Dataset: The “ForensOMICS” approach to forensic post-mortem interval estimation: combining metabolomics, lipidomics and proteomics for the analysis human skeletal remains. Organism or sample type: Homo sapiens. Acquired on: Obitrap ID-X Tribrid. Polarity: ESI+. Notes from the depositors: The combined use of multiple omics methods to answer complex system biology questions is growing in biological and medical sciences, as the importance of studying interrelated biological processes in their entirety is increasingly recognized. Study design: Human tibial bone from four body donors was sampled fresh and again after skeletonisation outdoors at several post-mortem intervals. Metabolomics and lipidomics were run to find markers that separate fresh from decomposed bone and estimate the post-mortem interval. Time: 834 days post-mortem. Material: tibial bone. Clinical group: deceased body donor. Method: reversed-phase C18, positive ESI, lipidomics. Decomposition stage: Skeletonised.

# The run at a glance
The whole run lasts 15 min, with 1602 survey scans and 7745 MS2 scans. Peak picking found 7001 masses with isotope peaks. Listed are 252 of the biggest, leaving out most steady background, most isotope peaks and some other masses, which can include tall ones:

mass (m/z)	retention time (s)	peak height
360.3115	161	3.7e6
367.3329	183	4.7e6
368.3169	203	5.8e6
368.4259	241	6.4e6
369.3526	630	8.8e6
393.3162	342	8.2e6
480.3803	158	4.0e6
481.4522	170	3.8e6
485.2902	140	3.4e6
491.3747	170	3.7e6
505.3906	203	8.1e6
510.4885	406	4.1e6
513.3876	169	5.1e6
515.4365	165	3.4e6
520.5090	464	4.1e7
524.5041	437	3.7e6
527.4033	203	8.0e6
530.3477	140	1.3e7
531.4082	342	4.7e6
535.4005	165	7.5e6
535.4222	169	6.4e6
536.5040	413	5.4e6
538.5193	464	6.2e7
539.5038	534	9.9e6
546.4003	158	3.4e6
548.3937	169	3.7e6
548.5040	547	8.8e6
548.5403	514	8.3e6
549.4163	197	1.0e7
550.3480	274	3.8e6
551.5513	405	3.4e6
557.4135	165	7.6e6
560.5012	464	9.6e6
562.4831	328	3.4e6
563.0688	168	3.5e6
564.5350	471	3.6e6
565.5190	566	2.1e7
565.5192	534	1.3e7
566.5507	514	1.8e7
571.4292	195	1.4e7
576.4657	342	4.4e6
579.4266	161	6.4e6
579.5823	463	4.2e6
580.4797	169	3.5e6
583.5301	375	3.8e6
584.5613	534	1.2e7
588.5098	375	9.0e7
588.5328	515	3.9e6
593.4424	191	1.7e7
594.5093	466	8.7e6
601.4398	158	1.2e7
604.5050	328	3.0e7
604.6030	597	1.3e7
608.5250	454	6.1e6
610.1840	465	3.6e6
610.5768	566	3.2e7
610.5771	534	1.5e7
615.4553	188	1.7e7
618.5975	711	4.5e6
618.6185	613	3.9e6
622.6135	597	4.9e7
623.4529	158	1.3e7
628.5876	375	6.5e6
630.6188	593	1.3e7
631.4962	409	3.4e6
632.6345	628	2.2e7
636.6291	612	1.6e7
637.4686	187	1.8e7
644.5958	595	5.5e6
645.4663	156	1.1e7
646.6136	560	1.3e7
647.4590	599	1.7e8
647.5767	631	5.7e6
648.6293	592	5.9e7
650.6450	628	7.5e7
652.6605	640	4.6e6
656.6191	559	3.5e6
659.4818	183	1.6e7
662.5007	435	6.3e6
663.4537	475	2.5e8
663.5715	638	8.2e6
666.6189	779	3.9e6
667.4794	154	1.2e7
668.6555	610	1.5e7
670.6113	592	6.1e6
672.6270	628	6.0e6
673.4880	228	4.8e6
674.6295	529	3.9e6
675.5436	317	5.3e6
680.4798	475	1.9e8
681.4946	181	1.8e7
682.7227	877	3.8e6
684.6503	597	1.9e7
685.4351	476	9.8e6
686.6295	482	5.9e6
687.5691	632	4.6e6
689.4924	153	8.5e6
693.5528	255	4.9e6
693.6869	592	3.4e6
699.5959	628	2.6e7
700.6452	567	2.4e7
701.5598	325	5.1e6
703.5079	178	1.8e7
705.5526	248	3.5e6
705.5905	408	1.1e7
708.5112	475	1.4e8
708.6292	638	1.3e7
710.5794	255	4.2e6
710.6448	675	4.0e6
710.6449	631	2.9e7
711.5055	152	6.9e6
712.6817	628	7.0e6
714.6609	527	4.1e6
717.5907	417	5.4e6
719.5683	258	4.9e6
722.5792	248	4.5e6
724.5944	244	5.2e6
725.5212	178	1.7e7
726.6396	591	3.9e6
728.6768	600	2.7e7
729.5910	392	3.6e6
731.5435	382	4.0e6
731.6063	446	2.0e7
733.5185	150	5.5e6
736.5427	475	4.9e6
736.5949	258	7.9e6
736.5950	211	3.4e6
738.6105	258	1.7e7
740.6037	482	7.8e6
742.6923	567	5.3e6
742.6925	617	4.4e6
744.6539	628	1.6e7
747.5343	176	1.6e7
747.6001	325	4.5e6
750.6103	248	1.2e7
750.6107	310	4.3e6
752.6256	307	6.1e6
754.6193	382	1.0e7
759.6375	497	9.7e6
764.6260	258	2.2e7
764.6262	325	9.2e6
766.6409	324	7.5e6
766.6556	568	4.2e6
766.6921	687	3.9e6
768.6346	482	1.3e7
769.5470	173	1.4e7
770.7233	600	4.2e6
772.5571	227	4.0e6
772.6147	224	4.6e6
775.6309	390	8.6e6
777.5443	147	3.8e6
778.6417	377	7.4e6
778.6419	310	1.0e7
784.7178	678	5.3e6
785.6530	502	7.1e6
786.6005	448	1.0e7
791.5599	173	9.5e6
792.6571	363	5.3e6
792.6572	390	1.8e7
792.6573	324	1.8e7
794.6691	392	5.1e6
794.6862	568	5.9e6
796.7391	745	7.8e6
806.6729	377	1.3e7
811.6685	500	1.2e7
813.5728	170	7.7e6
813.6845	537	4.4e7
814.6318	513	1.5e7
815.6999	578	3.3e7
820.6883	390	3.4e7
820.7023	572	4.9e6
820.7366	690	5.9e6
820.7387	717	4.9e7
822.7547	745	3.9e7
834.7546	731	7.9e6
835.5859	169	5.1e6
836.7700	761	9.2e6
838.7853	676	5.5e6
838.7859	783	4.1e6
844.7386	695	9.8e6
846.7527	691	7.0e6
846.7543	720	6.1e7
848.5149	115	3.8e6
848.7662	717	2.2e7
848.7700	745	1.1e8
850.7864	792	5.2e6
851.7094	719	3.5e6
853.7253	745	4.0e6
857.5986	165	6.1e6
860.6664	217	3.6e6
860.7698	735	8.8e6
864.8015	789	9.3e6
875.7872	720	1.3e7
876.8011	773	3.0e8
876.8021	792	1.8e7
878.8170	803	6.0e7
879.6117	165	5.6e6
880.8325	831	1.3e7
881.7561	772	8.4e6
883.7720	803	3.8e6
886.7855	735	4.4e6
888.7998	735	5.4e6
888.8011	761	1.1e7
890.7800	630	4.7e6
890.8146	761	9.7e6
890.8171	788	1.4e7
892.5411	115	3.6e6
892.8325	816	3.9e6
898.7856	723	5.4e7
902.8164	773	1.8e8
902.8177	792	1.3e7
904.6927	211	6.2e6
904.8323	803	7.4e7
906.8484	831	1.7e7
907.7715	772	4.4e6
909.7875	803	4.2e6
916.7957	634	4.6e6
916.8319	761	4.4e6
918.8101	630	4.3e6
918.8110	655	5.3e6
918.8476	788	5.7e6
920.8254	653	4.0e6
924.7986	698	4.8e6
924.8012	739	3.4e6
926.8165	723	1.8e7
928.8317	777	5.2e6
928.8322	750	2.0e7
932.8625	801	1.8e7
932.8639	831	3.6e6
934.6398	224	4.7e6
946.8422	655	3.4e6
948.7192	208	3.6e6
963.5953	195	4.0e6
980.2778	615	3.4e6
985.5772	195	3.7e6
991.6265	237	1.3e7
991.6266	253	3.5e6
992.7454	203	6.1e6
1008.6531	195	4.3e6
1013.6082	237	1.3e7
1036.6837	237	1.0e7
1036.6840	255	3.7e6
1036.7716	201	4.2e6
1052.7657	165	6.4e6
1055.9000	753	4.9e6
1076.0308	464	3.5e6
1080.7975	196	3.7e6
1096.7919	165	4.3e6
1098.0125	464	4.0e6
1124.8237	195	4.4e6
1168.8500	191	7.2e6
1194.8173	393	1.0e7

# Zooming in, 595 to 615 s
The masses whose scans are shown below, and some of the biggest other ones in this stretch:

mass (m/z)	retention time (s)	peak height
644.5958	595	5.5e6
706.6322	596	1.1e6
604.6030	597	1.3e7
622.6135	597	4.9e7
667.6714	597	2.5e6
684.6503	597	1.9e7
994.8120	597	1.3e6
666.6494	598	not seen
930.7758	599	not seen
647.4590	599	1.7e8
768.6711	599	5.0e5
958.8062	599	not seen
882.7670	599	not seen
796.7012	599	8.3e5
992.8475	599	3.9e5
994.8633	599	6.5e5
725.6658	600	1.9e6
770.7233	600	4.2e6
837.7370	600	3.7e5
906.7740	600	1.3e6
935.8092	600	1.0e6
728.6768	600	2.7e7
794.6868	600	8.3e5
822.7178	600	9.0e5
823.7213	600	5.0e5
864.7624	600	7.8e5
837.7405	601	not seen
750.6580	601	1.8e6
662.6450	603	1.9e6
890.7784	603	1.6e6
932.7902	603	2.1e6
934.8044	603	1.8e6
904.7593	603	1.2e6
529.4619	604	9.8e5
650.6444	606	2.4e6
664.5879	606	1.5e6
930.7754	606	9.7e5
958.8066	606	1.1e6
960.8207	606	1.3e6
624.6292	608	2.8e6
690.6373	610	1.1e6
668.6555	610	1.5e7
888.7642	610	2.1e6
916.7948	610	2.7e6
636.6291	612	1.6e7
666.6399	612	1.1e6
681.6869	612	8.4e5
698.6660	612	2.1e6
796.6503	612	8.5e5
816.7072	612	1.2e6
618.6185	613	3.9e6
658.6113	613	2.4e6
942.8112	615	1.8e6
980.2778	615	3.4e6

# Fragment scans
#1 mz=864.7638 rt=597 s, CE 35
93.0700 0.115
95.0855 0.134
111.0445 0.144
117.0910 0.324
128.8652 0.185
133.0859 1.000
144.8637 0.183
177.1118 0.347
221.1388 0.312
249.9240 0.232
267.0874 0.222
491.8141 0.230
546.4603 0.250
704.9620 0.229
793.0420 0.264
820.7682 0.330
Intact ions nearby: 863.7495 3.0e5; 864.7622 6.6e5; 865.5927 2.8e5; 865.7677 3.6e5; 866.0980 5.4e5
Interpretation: Ion formula probably C53H102NO7+. The call may need more than this one scan.
Peak assignments: 117.0910 C6H13O2+; 111.0445 C6H7O2+; 95.0855 C7H11+; 93.0700 C7H9+

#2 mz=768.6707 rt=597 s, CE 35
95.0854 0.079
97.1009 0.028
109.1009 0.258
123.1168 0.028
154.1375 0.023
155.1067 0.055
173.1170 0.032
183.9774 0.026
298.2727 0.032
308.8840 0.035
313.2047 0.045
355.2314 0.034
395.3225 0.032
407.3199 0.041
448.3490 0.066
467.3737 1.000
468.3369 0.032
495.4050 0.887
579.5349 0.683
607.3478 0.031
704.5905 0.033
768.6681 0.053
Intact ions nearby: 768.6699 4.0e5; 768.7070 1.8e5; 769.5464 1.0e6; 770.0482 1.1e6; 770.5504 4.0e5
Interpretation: Ion formula probably C46H90NO7+.
Peak assignments: 768.6681 precursor; 579.5349 C37H71O4+ (C9H19NO3 lost); 495.4050 C30H55O5+; 467.3737 C28H51O5+; 155.1067 C9H15O2+; 109.1009 C8H13+; 95.0854 C7H11+

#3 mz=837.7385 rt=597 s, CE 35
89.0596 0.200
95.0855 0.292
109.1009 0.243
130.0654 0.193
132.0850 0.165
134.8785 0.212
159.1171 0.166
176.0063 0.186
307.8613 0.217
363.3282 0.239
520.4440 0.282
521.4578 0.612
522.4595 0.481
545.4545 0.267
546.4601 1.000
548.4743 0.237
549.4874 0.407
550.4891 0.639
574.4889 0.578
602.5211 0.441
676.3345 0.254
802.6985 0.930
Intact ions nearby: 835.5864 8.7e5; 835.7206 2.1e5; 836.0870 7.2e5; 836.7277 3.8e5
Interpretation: Ion formula probably C51H98NO7+. What was isolated is the M+1 isotope of that ion.

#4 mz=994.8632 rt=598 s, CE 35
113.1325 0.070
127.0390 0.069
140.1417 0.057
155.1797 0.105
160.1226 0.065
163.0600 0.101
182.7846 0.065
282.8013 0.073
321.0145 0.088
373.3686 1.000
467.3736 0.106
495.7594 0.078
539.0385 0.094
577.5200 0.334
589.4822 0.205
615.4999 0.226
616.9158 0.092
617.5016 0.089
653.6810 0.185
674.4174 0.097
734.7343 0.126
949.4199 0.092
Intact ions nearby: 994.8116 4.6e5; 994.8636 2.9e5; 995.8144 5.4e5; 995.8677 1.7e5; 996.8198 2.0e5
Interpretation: Low-mass fragments fit 163.0600 C6H11O5+, 155.1797 C11H23+, 127.0390 C6H7O3+, 113.1325 C8H17+. Formula: undetermined. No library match. The spectrum may be mixed.

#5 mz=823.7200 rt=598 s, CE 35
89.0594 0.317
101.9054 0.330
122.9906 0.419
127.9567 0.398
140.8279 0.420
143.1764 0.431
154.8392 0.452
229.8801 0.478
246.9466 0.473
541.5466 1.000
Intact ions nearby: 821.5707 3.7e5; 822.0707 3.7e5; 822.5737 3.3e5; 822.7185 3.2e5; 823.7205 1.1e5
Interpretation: Ion formula probably C50H96NO7+. What was isolated is the M+1 isotope of that ion.

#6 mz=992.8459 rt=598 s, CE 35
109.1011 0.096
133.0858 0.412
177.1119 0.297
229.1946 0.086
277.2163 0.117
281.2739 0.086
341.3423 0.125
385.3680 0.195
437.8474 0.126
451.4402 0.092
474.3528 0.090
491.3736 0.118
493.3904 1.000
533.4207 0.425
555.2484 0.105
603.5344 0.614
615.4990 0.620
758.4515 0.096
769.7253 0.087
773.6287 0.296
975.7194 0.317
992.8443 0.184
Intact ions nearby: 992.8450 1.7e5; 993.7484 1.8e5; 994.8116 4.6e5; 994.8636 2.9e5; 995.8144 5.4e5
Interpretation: Low-mass fragments fit 109.1011 C8H13+. Formula: undetermined. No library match.

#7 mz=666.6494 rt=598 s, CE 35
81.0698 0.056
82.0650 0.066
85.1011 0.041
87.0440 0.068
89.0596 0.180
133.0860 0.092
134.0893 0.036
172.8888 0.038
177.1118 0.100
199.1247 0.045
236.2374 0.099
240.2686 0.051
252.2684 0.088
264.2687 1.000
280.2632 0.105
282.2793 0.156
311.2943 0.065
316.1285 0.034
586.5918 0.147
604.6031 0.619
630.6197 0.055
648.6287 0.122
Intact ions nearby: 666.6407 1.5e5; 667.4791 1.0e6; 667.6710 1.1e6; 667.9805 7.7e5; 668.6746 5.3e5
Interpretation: Low-mass fragments fit 89.0596 C4H9O2+, 87.0440 C4H7O2+, 82.0650 C5H8N+, 81.0698 C6H9+. Possible markers: 89.0596 (polyethylene glycol unit). Formula candidates: C41H84N3O3+ 0.14. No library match.

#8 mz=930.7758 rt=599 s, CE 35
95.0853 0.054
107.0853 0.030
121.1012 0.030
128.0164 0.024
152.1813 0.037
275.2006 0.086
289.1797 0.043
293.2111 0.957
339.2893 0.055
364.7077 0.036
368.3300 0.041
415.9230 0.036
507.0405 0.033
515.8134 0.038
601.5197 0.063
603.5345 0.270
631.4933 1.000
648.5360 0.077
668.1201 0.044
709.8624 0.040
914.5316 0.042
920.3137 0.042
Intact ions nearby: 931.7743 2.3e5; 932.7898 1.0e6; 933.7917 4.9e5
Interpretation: Likely formula C57H100O8 ([M+NH4]+, ion C57H104NO8+). Class: Glycerolipids.
Peak assignments: 631.4933 C39H67O6+; 603.5345 C39H71O4+; 601.5197 C39H69O4+; 368.3300 C26H42N+; 339.2893 C21H39O3+; 293.2111 C18H29O3+; 289.1797 C18H25O3+; 275.2006 C18H27O2+; 95.0853 C7H11+

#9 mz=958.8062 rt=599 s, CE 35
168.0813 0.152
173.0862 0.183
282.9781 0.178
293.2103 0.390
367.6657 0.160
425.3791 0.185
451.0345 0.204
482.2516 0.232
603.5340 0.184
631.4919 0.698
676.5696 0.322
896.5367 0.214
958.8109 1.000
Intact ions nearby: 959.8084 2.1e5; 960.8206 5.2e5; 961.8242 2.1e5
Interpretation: Ion formula probably C59H108NO8+. A better scan would help confirm this.
Peak assignments: 958.8109 precursor; 676.5696 C38H78NO8+; 631.4919 C39H67O6+; 603.5340 C39H71O4+; 293.2103 C18H29O3+; 168.0813 C12H10N+

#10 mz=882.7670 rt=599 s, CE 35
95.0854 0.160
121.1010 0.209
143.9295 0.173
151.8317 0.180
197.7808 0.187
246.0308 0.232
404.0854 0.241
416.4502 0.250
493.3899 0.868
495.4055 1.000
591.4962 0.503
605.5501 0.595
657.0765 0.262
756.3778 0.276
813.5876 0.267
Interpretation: Low-mass fragments fit 121.1010 C9H13+, 95.0854 C7H11+. Formula: undetermined. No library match.

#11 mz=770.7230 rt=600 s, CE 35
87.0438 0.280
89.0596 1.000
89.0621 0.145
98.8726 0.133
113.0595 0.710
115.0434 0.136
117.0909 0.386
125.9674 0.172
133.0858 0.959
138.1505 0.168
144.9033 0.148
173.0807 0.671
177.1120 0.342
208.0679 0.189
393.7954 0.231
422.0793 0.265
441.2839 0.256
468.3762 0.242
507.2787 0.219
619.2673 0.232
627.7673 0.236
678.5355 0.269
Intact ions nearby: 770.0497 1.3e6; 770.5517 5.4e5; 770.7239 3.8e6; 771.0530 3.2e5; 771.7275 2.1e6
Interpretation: Low-mass fragments fit 173.0807 C8H13O4+, 117.0909 C6H13O2+, 113.0595 C6H9O2+, 89.0596 C4H9O2+, 87.0438 C4H7O2+. Possible markers: 89.0596 (polyethylene glycol unit). Formula: undetermined. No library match.

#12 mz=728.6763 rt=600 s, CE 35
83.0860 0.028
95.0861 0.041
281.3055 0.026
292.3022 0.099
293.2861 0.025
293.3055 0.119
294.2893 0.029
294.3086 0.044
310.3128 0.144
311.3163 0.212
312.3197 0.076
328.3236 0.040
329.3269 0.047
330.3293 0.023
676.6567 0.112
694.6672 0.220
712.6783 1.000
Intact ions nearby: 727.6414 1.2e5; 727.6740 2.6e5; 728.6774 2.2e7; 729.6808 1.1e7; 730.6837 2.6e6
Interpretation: Ion formula probably C44H90NO6+. A better scan would help confirm this.

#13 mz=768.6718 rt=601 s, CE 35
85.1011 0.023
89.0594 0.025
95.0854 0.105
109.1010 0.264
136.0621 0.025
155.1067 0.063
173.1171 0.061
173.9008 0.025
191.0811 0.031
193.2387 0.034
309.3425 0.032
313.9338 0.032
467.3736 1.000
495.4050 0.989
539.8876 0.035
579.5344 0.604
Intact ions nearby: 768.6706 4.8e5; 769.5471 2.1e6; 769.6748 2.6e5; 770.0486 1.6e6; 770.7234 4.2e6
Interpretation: Ion formula probably C46H90NO7+.
Peak assignments: 579.5344 C37H71O4+ (C9H19NO3 lost); 495.4050 C30H55O5+; 467.3736 C28H51O5+; 173.1171 C9H17O3+; 155.1067 C9H15O2+; 109.1010 C8H13+; 95.0854 C7H11+

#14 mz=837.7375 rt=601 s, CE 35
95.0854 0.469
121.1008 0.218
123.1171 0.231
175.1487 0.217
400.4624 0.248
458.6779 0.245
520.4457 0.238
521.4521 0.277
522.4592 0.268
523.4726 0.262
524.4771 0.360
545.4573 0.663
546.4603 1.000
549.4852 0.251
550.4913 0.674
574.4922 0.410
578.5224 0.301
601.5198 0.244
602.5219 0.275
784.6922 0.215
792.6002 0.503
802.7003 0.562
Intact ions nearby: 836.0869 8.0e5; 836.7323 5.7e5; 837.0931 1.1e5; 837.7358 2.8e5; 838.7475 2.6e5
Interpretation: Ion formula probably C55H97O5+. A better scan would help confirm this.

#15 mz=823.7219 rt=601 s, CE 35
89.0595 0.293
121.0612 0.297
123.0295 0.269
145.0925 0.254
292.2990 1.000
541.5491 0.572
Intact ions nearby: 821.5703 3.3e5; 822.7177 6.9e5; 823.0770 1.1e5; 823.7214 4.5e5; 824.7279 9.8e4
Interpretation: Tentatively the lipid HexCer 44:1;O2 (C50H97NO8, [M+H-H2O]+). What was isolated is the M+1 isotope of that ion.

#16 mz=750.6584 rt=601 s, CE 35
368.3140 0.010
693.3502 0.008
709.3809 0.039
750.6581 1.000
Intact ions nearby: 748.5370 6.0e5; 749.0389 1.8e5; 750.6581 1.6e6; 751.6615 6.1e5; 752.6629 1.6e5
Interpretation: Ion formula probably C44H89NNaO6+. This ion alone may not settle the call.

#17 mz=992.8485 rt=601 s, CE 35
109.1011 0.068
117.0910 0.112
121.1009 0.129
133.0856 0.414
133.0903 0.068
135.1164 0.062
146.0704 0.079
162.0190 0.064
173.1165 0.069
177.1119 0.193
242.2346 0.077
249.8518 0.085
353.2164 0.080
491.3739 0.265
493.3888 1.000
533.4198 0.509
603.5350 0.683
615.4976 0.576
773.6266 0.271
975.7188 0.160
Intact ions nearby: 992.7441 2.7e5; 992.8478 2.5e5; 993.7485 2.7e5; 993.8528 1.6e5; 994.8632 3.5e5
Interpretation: Low-mass fragments fit 135.1164 C10H15+, 121.1009 C9H13+, 117.0910 C6H13O2+, 109.1011 C8H13+. Formula: undetermined. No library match. The spectrum may be mixed.

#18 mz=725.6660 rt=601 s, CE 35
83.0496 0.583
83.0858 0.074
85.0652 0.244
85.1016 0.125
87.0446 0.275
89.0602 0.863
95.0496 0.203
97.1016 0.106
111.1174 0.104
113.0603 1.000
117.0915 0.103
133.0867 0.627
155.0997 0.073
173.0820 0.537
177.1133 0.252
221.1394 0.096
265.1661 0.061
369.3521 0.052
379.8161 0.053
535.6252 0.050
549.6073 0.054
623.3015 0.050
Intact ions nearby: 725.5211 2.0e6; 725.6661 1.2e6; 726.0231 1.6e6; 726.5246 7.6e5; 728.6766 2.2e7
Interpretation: Low-mass fragments fit 173.0820 C9H9N4+, 111.1174 C8H15+, 97.1016 C7H13+, 95.0496 C6H7O+, 89.0602 C4H9O2+, 87.0446 C4H7O2+, 85.1016 C6H13+, 85.0652 C5H9O+, 83.0858 C6H11+, 83.0496 C5H7O+. Possible markers: 89.0602 (polyethylene glycol unit). Formula: undetermined. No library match. The spectrum may be mixed.

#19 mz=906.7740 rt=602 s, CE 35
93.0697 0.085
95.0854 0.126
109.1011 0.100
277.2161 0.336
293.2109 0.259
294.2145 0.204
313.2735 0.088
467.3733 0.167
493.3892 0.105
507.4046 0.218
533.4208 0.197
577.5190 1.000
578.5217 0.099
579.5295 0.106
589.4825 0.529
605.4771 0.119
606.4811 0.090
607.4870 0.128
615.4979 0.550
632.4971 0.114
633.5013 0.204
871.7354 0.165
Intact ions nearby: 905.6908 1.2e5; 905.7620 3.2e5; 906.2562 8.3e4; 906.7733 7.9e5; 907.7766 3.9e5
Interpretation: Ion formula probably C55H104NO8+.
Peak assignments: 871.7354 C55H99O7+ (H2O + NH3 lost); 605.4771 C37H65O6+; 589.4825 C37H65O5+; 577.5190 C37H69O4+; 533.4208 C33H57O5+; 507.4046 C31H55O5+; 493.3892 C30H53O5+; 467.3733 C28H51O5+; 313.2735 C19H37O3+; 293.2109 C18H29O3+; 277.2161 C18H29O2+; 109.1011 C8H13+; 95.0854 C7H11+; 93.0697 C7H9+

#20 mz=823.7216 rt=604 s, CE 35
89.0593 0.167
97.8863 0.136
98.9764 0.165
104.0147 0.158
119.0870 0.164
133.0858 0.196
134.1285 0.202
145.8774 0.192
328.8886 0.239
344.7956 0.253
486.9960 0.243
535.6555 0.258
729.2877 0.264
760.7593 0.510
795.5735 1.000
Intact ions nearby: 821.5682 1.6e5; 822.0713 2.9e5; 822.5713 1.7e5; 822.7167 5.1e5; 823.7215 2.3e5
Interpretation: Ion formula probably C50H96NO7+. What was isolated is the M+1 isotope of that ion.

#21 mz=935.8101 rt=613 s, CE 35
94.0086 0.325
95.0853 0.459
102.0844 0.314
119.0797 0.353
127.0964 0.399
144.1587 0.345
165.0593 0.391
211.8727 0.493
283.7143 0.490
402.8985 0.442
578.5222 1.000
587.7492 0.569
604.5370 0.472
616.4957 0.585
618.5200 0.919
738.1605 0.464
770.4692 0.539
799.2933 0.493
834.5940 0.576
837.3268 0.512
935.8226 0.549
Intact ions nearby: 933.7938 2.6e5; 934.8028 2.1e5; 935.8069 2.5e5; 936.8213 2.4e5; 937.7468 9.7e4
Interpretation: Ion formula probably C61H107O6+. A better scan would help confirm this.

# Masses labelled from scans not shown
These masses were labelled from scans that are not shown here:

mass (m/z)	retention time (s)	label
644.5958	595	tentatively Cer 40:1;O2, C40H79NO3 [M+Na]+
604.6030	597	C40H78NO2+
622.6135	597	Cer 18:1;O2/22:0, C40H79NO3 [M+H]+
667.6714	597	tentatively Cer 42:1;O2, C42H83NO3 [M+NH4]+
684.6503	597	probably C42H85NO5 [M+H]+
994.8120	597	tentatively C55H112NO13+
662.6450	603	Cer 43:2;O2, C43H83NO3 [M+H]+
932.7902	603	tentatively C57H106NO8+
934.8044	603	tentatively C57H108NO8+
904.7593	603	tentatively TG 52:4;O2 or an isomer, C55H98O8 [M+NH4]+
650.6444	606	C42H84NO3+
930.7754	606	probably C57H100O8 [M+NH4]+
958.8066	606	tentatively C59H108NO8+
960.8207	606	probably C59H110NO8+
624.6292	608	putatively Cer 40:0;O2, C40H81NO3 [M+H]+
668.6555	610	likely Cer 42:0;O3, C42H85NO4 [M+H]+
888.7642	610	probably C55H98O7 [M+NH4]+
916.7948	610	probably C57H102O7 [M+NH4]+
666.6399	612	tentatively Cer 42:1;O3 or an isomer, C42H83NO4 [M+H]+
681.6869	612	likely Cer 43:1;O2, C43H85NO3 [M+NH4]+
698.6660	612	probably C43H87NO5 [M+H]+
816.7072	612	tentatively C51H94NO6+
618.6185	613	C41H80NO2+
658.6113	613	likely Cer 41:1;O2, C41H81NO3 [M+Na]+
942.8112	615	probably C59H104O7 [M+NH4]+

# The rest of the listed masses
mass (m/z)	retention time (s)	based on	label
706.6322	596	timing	probably [M+Na]+ of the molecule that gives 684.6503 (C42H85NO5)
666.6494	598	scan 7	unknown
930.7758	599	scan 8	probably C57H100O8 [M+NH4]+ (not in the survey scan, so doubtful)
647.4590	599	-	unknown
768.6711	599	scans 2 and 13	tentatively C46H90NO7+
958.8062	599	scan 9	tentatively C59H108NO8+ (not in the survey scan, so doubtful)
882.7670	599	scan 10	unknown
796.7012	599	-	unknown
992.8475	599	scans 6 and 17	unknown
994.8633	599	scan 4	unknown
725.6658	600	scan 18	unknown
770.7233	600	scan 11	unknown
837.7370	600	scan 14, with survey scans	probably an isotope peak of 836.7322, and not the ion that its scan alone suggests
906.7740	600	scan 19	tentatively C55H104NO8+
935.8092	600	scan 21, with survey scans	probably an isotope peak of 934.8044, and not the ion that its scan alone suggests
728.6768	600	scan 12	tentatively C44H90NO6+
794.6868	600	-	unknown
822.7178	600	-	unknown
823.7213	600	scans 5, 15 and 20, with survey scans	probably an isotope peak of 822.7178
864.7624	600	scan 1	tentatively C53H102NO7+
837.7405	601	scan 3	perhaps an isotope peak of C51H98NO7+ (not in the survey scan, so doubtful)
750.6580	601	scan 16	tentatively C44H89NNaO6+
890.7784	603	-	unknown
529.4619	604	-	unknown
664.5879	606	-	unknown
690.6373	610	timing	probably [M+Na]+ of the molecule that gives 668.6555 (likely Cer 42:0;O3)
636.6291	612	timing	probably [M+H]+ of the molecule that gives 658.6113 (likely Cer 41:1;O2)
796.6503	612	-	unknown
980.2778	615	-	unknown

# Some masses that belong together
- At 597 s, 2 masses probably come from one molecule, C42H85NO5: 684.6503 [M+H]+ and 706.6322 [M+Na]+.
- At 610 s, 2 masses probably come from one molecule, likely Cer 42:0;O3 (C42H85NO4): 668.6555 [M+H]+ and 690.6373 [M+Na]+.
- At 613 s, 2 masses probably come from one molecule, likely Cer 41:1;O2 (C41H81NO3): 658.6113 [M+Na]+ and 636.6291 [M+H]+.